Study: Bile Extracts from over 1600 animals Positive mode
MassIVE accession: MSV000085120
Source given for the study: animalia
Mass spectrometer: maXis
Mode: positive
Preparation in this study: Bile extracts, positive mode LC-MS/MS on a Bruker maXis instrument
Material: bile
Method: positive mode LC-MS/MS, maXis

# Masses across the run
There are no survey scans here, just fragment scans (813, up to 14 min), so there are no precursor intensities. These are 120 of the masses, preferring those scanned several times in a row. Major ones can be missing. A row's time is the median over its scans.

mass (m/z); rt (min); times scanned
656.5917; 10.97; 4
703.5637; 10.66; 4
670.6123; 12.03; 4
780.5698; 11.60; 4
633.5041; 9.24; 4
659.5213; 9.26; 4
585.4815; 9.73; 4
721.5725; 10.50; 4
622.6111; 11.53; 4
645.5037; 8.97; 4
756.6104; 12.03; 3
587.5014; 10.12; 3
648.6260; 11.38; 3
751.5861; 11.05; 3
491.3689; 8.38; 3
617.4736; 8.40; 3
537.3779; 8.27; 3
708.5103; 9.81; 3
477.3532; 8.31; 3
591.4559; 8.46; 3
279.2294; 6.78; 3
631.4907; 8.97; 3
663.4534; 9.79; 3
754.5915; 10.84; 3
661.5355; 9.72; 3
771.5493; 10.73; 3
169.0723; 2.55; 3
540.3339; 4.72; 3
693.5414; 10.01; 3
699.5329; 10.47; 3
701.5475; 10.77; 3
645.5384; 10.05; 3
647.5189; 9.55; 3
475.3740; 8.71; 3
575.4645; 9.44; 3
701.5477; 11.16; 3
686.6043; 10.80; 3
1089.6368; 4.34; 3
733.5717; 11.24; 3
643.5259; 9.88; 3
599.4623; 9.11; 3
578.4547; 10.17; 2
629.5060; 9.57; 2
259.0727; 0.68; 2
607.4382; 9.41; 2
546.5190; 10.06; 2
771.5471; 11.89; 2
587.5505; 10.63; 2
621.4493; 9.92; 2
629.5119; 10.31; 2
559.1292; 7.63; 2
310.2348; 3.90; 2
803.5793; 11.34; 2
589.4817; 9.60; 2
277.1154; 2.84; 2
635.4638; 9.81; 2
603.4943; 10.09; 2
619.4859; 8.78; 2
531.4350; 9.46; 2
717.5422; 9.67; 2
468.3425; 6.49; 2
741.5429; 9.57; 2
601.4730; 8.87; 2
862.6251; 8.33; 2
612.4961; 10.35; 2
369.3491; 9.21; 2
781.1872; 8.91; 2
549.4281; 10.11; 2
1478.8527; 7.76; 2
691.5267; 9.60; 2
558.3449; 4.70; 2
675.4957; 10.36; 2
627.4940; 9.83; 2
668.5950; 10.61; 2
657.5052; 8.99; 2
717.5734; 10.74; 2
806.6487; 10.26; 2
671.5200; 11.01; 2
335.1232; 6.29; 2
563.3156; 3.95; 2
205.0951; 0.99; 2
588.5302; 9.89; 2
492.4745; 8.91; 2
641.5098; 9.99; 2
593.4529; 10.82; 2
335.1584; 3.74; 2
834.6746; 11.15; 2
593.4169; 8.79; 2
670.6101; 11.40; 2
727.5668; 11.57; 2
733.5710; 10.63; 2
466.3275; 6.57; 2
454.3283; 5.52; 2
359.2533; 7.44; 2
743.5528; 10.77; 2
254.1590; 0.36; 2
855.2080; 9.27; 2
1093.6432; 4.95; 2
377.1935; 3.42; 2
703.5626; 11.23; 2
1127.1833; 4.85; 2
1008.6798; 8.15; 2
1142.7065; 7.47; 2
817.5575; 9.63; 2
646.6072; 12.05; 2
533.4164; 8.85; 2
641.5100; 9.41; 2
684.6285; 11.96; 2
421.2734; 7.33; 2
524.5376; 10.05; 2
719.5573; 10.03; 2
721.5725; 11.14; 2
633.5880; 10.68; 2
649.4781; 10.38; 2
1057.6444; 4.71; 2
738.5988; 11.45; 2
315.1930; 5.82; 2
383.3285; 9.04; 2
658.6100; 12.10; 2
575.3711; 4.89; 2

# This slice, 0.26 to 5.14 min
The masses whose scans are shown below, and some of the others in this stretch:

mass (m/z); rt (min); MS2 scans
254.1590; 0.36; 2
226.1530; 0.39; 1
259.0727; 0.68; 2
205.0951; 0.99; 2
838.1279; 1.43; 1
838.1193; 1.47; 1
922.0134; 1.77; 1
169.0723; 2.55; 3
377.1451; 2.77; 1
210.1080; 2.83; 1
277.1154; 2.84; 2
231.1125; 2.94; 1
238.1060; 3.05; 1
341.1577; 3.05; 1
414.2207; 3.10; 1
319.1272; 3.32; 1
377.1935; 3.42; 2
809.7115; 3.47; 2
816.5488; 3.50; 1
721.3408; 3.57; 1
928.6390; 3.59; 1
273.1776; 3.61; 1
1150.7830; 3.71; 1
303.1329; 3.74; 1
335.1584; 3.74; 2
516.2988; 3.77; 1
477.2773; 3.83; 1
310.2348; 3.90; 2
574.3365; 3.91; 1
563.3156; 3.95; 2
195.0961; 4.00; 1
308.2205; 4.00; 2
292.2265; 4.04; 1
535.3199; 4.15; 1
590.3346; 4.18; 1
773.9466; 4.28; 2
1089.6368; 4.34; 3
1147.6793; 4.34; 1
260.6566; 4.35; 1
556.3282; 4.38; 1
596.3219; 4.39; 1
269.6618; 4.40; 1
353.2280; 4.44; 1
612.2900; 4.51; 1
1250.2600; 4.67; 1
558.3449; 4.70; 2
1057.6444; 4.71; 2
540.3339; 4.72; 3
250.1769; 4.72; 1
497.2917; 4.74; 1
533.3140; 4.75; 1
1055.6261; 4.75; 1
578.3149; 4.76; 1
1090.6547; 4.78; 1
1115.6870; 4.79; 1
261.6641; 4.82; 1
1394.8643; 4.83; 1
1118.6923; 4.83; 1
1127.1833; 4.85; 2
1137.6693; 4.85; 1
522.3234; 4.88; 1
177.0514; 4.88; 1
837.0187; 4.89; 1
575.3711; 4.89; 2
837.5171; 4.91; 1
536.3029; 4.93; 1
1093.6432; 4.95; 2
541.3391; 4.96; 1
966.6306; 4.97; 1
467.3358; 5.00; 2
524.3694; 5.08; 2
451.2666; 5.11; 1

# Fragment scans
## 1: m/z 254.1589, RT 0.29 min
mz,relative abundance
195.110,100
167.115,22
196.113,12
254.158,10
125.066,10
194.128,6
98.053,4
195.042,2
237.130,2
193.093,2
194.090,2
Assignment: [M+H]+ of C11H19N5O2; a weak lead is Verpacamide A, NC(N)=NCCCC1NC(=O)C2CCCN2C1=O or something close to it. Likely class: Carboxylic acids and derivatives.
Assigned peaks: 254.158: precursor; 195.110: C10H15N2O2+ loss of CH5N3; 194.128: C10H16N3O+ loss of CH4N2O; 167.115: C9H15N2O+ loss of C2H5N3O

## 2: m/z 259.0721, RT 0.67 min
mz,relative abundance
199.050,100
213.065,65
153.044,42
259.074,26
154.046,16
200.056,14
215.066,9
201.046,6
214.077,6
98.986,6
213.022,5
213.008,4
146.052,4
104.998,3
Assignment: Precursor loses CH2O2 to 213.065, C2H4O2 to 199.050.

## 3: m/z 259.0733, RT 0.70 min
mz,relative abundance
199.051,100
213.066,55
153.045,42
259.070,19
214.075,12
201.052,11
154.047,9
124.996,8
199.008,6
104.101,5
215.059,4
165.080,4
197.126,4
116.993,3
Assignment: Precursor loses CH2O2 to 213.066, C2H4O2 to 199.051. Tentative formulas, best first: C10H15N2O4S+ 0.59. If right, neutral C10H14N2O4S, [M+H]+. If C10H15N2O4S+: fragments: 213.066 C9H13N2O2S+, 199.051 C8H11N2O2S+, 124.996 C4HN2O3+.

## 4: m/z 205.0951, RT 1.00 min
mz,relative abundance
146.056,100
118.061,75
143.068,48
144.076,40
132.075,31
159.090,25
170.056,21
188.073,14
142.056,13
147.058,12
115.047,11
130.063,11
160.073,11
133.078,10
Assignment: Best ion formula, uncertain: C11H13N2O2+. A better scan would help confirm this. Much of the strong signal is not assigned to this ion.

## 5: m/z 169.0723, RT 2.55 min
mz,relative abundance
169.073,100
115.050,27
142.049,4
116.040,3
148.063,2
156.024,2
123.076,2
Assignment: Tentative formulas, best first: C6H9N4O2+ 0.35.

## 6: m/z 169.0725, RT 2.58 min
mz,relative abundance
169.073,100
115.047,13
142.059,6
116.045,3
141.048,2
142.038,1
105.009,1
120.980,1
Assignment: Precursor loses HCN to 142.059. Tentative formulas, best first: C6H9N4O2+ 0.56. If right, neutral C6H8N4O2, [M+H]+. If C6H9N4O2+: fragments: 142.059 C5H8N3O2+, 116.045 C3H6N3O2+, 115.047 C4H7N2O2+.

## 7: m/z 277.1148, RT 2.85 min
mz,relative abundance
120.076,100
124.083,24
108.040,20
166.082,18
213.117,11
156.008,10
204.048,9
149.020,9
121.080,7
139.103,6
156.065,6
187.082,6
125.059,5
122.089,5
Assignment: C14H17N2O4+; most likely C14H16N2O4 as [M+H]+. No structure assigned. Likely class: Carboxylic acids and derivatives. A better scan would help confirm this.
Assigned peaks: 156.065: C7H10NO3+; 125.059: C7H9O2+

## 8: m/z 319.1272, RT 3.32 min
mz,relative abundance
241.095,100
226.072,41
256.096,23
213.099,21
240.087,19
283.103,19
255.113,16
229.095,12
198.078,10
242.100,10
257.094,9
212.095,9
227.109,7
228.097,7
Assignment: C16H19N2O5+; most likely C16H18N2O5 as [M+H]+. No structure assigned.
Candidates for C16H18N2O5 [M+H]+, with the chance of each: C=CC1=C(C)C(O)(C=C2NC(=O)C(CCC(=O)O)=C2C)NC1=O (0.09); C=CC1=C(C)C(=O)NC1(O)C=C1NC(=O)C(CCC(=O)O)=C1C (0.08); C=CC1=C(C)C(=O)NC1=CC1(O)NC(=O)C(CCC(=O)O)=C1C (0.05); something else (0.78)
Assigned peaks: 283.103: C16H15N2O3+ loss of 2 H2O; 256.096: C15H14NO3+ loss of CH5NO2; 255.113: C15H15N2O2+ loss of CH2O2 + H2O; 241.095: C14H13N2O2+ loss of C2H6O3; 229.095: C13H13N2O2+ loss of C3H6O3; 213.099: C13H13N2O+

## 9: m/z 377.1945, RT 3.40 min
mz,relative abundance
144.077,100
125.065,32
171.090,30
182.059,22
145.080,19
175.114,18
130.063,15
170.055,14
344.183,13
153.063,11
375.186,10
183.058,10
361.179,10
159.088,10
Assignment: Best ion formula, uncertain: C21H29O6+. A better scan would help confirm this. Much of the strong signal is not assigned to this ion.

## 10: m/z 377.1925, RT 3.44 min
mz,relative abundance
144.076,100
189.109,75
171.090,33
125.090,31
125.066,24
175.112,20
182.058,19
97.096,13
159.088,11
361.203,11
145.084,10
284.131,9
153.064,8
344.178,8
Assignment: Best ion formula, uncertain: C21H29O6+. A better scan would help confirm this.
Candidates for C21H28O6 [M+H]+, with the chance of each: picrasin B, COC1=C(C)C2CC(=O)OC3CC4C(C)CC(O)C(=O)C4(C)C(C1=O)C32C (0.08); CC12CC(C=O)C(=O)C=C1CCC1C2C(O)CC2(C)C1CCC2(O)C(=O)O (0.07); COC1=CCC2CC3OC(O)CC4C(C)=C(OC)C(=O)C(C2(C)C1=O)C34C (0.03); something else (0.82)
Assigned peaks: 189.109: C9H17O4+; 145.084: C7H13O3+

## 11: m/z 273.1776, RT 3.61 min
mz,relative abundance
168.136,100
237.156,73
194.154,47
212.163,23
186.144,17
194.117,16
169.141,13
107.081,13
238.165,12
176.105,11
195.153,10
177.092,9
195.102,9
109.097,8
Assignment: [M+H]+ of C13H24N2O4; a weak lead is N-octanoylglutamine, CCCCCCCC(=O)NC(CCC(N)=O)C(=O)O or something close to it. A better scan would help confirm this.
Candidates for C13H24N2O4 [M+H]+, with the chance of each: N-octanoylglutamine, CCCCCCCC(=O)NC(CCC(N)=O)C(=O)O (0.28); something else (0.72)
Assigned peaks: 237.156: C13H21N2O2+ loss of 2 H2O; 212.163: C12H22NO2+ loss of CH3NO2; 194.154: C12H20NO+ loss of CH5NO3; 194.117: C11H16NO2+; 176.105: C11H14NO+; 168.136: C10H18NO+; 107.081: C3H11N2O2+

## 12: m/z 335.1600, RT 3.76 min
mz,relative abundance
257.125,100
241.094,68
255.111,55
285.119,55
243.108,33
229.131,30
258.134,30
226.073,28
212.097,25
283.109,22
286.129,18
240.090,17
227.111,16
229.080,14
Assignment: C17H23N2O5+; most likely C17H22N2O5 as [M+H]+. No structure assigned.
Assigned peaks: 285.119: C16H17N2O3+; 257.125: C15H17N2O2+ loss of C2H6O3; 255.111: C15H15N2O2+; 241.094: C14H13N2O2+; 229.131: C14H17N2O+; 229.080: C9H13N2O5+

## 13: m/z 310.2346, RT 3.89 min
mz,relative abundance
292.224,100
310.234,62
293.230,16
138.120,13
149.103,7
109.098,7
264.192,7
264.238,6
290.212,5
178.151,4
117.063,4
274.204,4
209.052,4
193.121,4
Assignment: Best ion formula, uncertain: C18H32NO3+. A better scan would help confirm this.
Assigned peaks: 310.234: precursor; 292.224: C18H30NO2+ loss of H2O; 264.192: C16H26NO2+ loss of C2H6O

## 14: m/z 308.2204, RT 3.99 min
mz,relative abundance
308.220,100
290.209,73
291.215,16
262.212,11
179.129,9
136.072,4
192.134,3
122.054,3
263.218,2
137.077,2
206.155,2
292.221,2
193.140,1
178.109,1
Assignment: C18H30NO3+; most likely C18H29NO3 as [M+H]+. No structure assigned. Likely class: Pyridines and derivatives.
Assigned peaks: 308.220: precursor; 290.209: C18H28NO2+ loss of H2O; 262.212: C17H28NO+ loss of CH2O2

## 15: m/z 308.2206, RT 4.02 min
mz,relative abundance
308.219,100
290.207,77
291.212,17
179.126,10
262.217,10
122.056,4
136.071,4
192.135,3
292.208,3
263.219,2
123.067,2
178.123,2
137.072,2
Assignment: C18H30NO3+; most likely C18H29NO3 as [M+H]+. No structure assigned. A better scan would help confirm this.
Assigned peaks: 308.219: precursor; 290.207: C18H28NO2+ loss of H2O; 192.135: C12H18NO+

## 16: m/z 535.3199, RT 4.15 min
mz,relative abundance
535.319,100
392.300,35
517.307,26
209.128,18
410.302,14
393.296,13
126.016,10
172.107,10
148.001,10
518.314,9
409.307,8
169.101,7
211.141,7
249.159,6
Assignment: Precursor loses H2O to 517.307. Tentative formulas, best first: C29H47N2O5S+ 0.24.

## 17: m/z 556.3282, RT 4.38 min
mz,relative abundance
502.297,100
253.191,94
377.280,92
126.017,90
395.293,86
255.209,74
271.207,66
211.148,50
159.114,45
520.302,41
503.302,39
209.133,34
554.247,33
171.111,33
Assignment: Best ion formula, uncertain: C29H50NO7S+. Likely class: Steroids and steroid derivatives.
Assigned peaks: 520.302: C29H46NO5S+ loss of 2 H2O; 502.297: C29H44NO4S+ loss of 3 H2O; 271.207: C16H31OS+; 255.209: C19H27+; 253.191: C19H25+; 209.133: C13H21S+; 159.114: C12H15+; 126.017: C5H4NO3+

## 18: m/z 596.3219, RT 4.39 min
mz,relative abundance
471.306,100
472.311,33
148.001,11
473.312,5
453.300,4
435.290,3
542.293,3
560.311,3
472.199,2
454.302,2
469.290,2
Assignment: C29H51NNaO8S+; most likely C29H51NO8S as [M+Na]+. No structure assigned.
Candidates for C29H51NO8S [M+Na]+, with the chance of each: CC(CCC(O)C(C)C1C(O)CC2C3C(O)CC4CC(O)CCC4(C)C3CCC21C)C(=O)NCCS(=O)(=O)O (in silico) (0.07); CC(CCC(O)C(C)C1CCC2C3C(O)CC4CC(O)CCC4(C)C3CC(O)C12C)C(=O)NCCS(=O)(=O)O (in silico) (0.04); CC(CCCC(C)C1CC(O)C2C3CC(O)C4(O)CC(O)CCC4(C)C3CCC12C)C(=O)NCCS(=O)(=O)O (0.04); something else (0.85)

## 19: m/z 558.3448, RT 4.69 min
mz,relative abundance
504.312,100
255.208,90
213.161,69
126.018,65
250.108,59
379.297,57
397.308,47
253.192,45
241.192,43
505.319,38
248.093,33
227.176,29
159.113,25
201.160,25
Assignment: Composition C29H52NO7S+; not identified further.
Assigned peaks: 504.312: C29H46NO4S+ loss of 3 H2O; 255.208: C19H27+; 253.192: C19H25+; 250.108: C10H20NO4S+; 248.093: C10H18NO4S+; 241.192: C18H25+; 227.176: C17H23+; 213.161: C16H21+; 126.018: C5H4NO3+

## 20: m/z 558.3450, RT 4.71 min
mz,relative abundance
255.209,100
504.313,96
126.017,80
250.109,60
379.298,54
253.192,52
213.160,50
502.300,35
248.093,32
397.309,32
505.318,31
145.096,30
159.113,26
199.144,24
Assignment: Composition C29H52NO7S+; not identified further. Likely class: Steroids and steroid derivatives.
Assigned peaks: 504.313: C29H46NO4S+ loss of 3 H2O; 253.192: C19H25+; 250.109: C10H20NO4S+; 248.093: C10H18NO4S+; 213.160: C16H21+; 199.144: C15H19+; 126.017: C5H4NO3+

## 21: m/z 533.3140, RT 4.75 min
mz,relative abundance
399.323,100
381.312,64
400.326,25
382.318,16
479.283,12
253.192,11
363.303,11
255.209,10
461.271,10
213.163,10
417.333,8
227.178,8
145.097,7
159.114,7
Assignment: C27H48O8S, [M+H]+, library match (level 2). SMILES CC(CCCC(C)(O)COS(=O)(=O)O)C1CCC2C3C(O)CC4CC(O)CCC4(C)C3CC(O)C12C Isomers are not excluded.
Assigned peaks: 461.271: C27H41O4S+; 417.333: C24H49O3S+; 399.323: C24H47O2S+; 381.312: C24H45OS+; 363.303: C24H43S+; 253.192: C19H25+; 227.178: C17H23+; 213.163: C16H21+; 159.114: C12H15+

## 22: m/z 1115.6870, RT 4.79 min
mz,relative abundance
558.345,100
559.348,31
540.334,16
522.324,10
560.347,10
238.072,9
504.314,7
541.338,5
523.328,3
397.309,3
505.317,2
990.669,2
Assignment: Best ion formula, uncertain: C58H103N2O14S2+. Much of the strong signal is not assigned to this ion.

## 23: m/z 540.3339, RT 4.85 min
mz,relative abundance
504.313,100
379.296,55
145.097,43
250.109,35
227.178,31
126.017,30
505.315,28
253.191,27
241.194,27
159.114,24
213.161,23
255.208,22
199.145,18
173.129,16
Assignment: Composition C29H50NO6S+; not identified further. Likely class: Steroids and steroid derivatives.
Assigned peaks: 504.313: C29H46NO4S+ loss of 2 H2O; 255.208: C19H27+; 253.191: C19H25+; 250.109: C10H20NO4S+; 227.178: C17H23+; 213.161: C16H21+; 199.145: C15H19+; 173.129: C13H17+; 159.114: C12H15+; 126.017: C5H4NO3+

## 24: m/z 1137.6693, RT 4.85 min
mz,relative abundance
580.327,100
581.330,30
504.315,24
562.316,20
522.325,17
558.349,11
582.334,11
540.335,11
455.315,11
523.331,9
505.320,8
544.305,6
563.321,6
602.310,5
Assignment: Best ion formula, uncertain: C58H102N2NaO14S2+. Much of the strong signal is not assigned to this ion.

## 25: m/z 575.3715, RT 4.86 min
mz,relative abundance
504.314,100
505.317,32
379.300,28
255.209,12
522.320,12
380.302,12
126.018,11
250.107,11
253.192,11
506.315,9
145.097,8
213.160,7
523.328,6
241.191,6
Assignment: C29H55N2O7S+; most likely C29H51NO7S as [M+NH4]+. No structure assigned. Likely class: Steroids and steroid derivatives.
Candidates for C29H51NO7S [M+NH4]+, with the chance of each: CC(CCCC(C)C1CCC2C3C(O)CC4CC(O)CCC4(C)C3CC(O)C12C)C(=O)NCCS(=O)(=O)O (0.47); something else (0.53)
Assigned peaks: 522.320: C29H48NO5S+ loss of 2 H2O + NH3; 504.314: C29H46NO4S+; 255.209: C19H27+; 253.192: C19H25+; 241.191: C18H25+; 213.160: C16H21+; 145.097: C6H13N2O2+; 126.018: C5H4NO3+

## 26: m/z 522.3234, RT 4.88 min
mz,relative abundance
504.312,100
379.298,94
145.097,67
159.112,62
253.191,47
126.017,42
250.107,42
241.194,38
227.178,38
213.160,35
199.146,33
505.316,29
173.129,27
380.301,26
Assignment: Comes out with scan 25, and the two masses fit one molecule, C29H51NO7S, as [M+NH4]+ there and [M+H-2H2O]+ here. The ion is then C29H48NO5S+.
Assigned peaks: 504.312: C29H46NO4S+ loss of H2O; 253.191: C19H25+; 227.178: C17H23+; 213.160: C16H21+; 199.146: C15H19+; 173.129: C13H17+; 126.017: C5H4NO3+

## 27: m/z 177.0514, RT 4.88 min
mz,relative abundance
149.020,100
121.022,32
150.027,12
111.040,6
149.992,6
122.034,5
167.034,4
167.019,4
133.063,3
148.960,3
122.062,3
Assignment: Best ion formula, uncertain: C8H10NaO3+. A better scan would help confirm this.
Assigned peaks: 149.020: C6H6NaO3+ loss of C2H4; 111.040: C4H8NaO2+ loss of C4H2O

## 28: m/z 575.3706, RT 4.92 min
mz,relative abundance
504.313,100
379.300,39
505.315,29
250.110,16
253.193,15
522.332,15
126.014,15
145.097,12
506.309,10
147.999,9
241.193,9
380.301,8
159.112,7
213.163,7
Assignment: C29H55N2O7S+; most likely C29H51NO7S as [M+NH4]+. No structure assigned. Likely class: Steroids and steroid derivatives.
Candidates for C29H51NO7S [M+NH4]+, with the chance of each: CC(CCCC(C)C1CCC2C3C(O)CC4CC(O)CCC4(C)C3CC(O)C12C)C(=O)NCCS(=O)(=O)O (0.47); something else (0.53)
Assigned peaks: 506.309: C25H48NO7S+ loss of C4H7N; 504.313: C29H46NO4S+; 253.193: C19H25+; 250.110: C10H20NO4S+; 241.193: C18H25+; 159.112: C7H15N2O2+; 145.097: C6H13N2O2+

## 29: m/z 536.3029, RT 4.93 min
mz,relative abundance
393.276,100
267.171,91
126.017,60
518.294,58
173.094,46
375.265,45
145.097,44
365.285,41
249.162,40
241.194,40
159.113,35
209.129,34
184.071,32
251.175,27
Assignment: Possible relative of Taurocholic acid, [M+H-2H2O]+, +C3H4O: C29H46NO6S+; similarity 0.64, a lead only.

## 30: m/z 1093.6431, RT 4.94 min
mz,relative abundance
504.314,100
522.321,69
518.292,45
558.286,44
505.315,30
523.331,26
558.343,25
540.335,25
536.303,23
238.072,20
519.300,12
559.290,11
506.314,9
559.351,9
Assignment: Composition C52H100N2NaO16P2+; not identified further. This ion alone may not settle the call. Much of the strong signal is not assigned to this ion.

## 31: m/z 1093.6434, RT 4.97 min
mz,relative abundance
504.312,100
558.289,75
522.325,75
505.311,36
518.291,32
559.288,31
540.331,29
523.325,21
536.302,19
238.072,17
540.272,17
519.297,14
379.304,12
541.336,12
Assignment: Best ion formula, uncertain: C52H100N2NaO16P2+. This ion alone may not settle the call. Much of the strong signal is not assigned to this ion.

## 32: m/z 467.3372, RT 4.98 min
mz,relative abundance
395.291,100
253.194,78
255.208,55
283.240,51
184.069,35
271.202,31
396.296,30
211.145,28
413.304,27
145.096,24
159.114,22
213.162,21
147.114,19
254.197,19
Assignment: C27H47O6+; most likely C27H46O6 as [M+H]+. No structure assigned.
Candidates for C27H46O6 [M+H]+, with the chance of each: CC(CCC(O)C(C)C1CCC2C3C(O)CC4CC(O)CCC4(C)C3CC(O)C12C)C(=O)O (0.12); CC(CCC(O)C(C)C1C(O)CC2C3C(O)CC4CC(O)CCC4(C)C3CCC21C)C(=O)O (0.11); CC(CCC(O)C(C)C1CC(O)C2C3C(O)CC4CC(O)CCC4(C)C3CCC12C)C(=O)O (0.05); CC(CCC(O)C(C)C(=O)O)C1C(O)CC2C3C(O)CC4CC(O)CCC4(C)C3CCC21C (0.03); CC(CCC(O)C(C)C(=O)O)C1CCC2C3C(O)CC4CC(O)CCC4(C)C3CC(O)C12C (0.03); something else (0.66)
Assigned peaks: 413.304: C27H41O3+ loss of 3 H2O; 395.291: C27H39O2+; 255.208: C19H27+; 253.194: C19H25+; 213.162: C16H21+; 211.145: C16H19+; 159.114: C12H15+; 147.114: C11H15+

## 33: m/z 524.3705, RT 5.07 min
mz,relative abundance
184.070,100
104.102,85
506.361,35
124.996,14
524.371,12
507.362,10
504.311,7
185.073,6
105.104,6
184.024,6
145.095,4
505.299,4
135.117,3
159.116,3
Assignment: Composition C26H55NO7P+; not identified further. A better scan would help confirm this.

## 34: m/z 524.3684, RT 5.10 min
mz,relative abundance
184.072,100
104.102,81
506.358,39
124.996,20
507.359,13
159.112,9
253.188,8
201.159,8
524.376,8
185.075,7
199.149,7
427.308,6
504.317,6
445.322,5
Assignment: Composition C26H55NO7P+; not identified further.
Assigned peaks: 506.358: C26H53NO6P+ loss of H2O; 253.188: C12H30O3P+; 184.072: C5H15NO4P+

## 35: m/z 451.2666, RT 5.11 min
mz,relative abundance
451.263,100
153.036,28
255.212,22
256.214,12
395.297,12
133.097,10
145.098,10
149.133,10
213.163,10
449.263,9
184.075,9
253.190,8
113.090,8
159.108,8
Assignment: Unassigned.

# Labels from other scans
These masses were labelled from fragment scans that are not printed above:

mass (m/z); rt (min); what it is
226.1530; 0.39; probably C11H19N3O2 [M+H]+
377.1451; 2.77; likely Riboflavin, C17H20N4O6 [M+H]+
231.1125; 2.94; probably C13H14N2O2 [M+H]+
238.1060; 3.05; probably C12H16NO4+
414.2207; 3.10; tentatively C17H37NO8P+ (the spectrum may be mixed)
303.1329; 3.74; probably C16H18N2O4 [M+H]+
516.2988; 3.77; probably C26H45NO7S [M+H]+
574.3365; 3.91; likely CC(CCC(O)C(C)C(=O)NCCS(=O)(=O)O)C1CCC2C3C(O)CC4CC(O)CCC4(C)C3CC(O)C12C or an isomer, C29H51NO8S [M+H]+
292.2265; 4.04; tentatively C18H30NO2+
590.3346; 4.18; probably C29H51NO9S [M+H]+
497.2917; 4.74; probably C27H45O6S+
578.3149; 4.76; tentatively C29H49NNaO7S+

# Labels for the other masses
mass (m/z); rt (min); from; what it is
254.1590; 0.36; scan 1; tentatively Verpacamide A or an isomer, C11H19N5O2 [M+H]+
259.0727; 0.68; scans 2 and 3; unknown
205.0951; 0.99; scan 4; tentatively C11H13N2O2+ (the spectrum may be mixed)
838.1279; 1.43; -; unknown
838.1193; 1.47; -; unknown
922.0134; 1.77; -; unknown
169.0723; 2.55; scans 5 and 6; unknown
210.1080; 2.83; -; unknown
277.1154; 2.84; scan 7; probably C14H16N2O4 [M+H]+
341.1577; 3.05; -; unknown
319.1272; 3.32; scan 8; probably C16H18N2O5 [M+H]+
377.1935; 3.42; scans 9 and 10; tentatively C21H29O6+ (the spectrum may be mixed)
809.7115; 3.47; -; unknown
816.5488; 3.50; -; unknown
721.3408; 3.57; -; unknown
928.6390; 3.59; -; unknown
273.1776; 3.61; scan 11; tentatively N-octanoylglutamine or an isomer, C13H24N2O4 [M+H]+
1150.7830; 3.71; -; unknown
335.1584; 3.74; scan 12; probably C17H22N2O5 [M+H]+
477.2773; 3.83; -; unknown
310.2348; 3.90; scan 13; tentatively C18H32NO3+
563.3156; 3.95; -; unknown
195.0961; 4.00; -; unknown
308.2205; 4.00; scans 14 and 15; probably C18H29NO3 [M+H]+
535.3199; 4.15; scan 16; unknown
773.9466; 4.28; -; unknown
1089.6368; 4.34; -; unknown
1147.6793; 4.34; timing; probably [2M+H]+ of the molecule that gives 596.3219 (C29H51NO8S)
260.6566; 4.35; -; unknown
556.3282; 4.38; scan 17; tentatively C29H50NO7S+
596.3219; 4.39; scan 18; probably C29H51NO8S [M+Na]+
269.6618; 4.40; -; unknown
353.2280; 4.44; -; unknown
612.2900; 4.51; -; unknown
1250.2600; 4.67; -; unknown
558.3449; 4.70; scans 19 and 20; C29H52NO7S+
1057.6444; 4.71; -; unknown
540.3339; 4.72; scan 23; C29H50NO6S+
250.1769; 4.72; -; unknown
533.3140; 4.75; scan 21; putatively CC(CCCC(C)(O)COS(=O)(=O)O)C1CCC2C3C(O)CC4CC(O)CCC4(C)C3CC(O)C12C, C27H48O8S [M+H]+
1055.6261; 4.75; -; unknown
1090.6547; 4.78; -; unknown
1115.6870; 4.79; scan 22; tentatively C58H103N2O14S2+ (the spectrum may be mixed)
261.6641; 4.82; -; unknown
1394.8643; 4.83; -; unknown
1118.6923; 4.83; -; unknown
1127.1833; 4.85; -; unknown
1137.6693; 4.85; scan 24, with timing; probably [2M+Na]+ of the molecule that gives 575.3711 (C29H51NO7S)
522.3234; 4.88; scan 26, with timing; probably [M+H-2H2O]+ of the molecule that gives 575.3711 (C29H51NO7S)
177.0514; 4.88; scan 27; tentatively C8H10NaO3+
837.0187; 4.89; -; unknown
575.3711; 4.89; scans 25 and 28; probably C29H51NO7S [M+NH4]+
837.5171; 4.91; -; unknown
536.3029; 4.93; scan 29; unknown
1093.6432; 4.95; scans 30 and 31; probably C52H100N2NaO16P2+ (the spectrum may be mixed)
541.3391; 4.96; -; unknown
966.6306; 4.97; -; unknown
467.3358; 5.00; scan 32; probably C27H46O6 [M+H]+
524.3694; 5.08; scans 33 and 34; probably C26H55NO7P+
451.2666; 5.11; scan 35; unknown

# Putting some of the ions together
- At 4.39 min, 2 masses probably come from one molecule, C29H51NO8S: 596.3219 [M+Na]+ and 1147.6793 [2M+H]+.
- At 4.89 min, 3 masses probably come from one molecule, C29H51NO7S: 575.3711 [M+NH4]+, 522.3234 [M+H-2H2O]+ and 1137.6693 [2M+Na]+.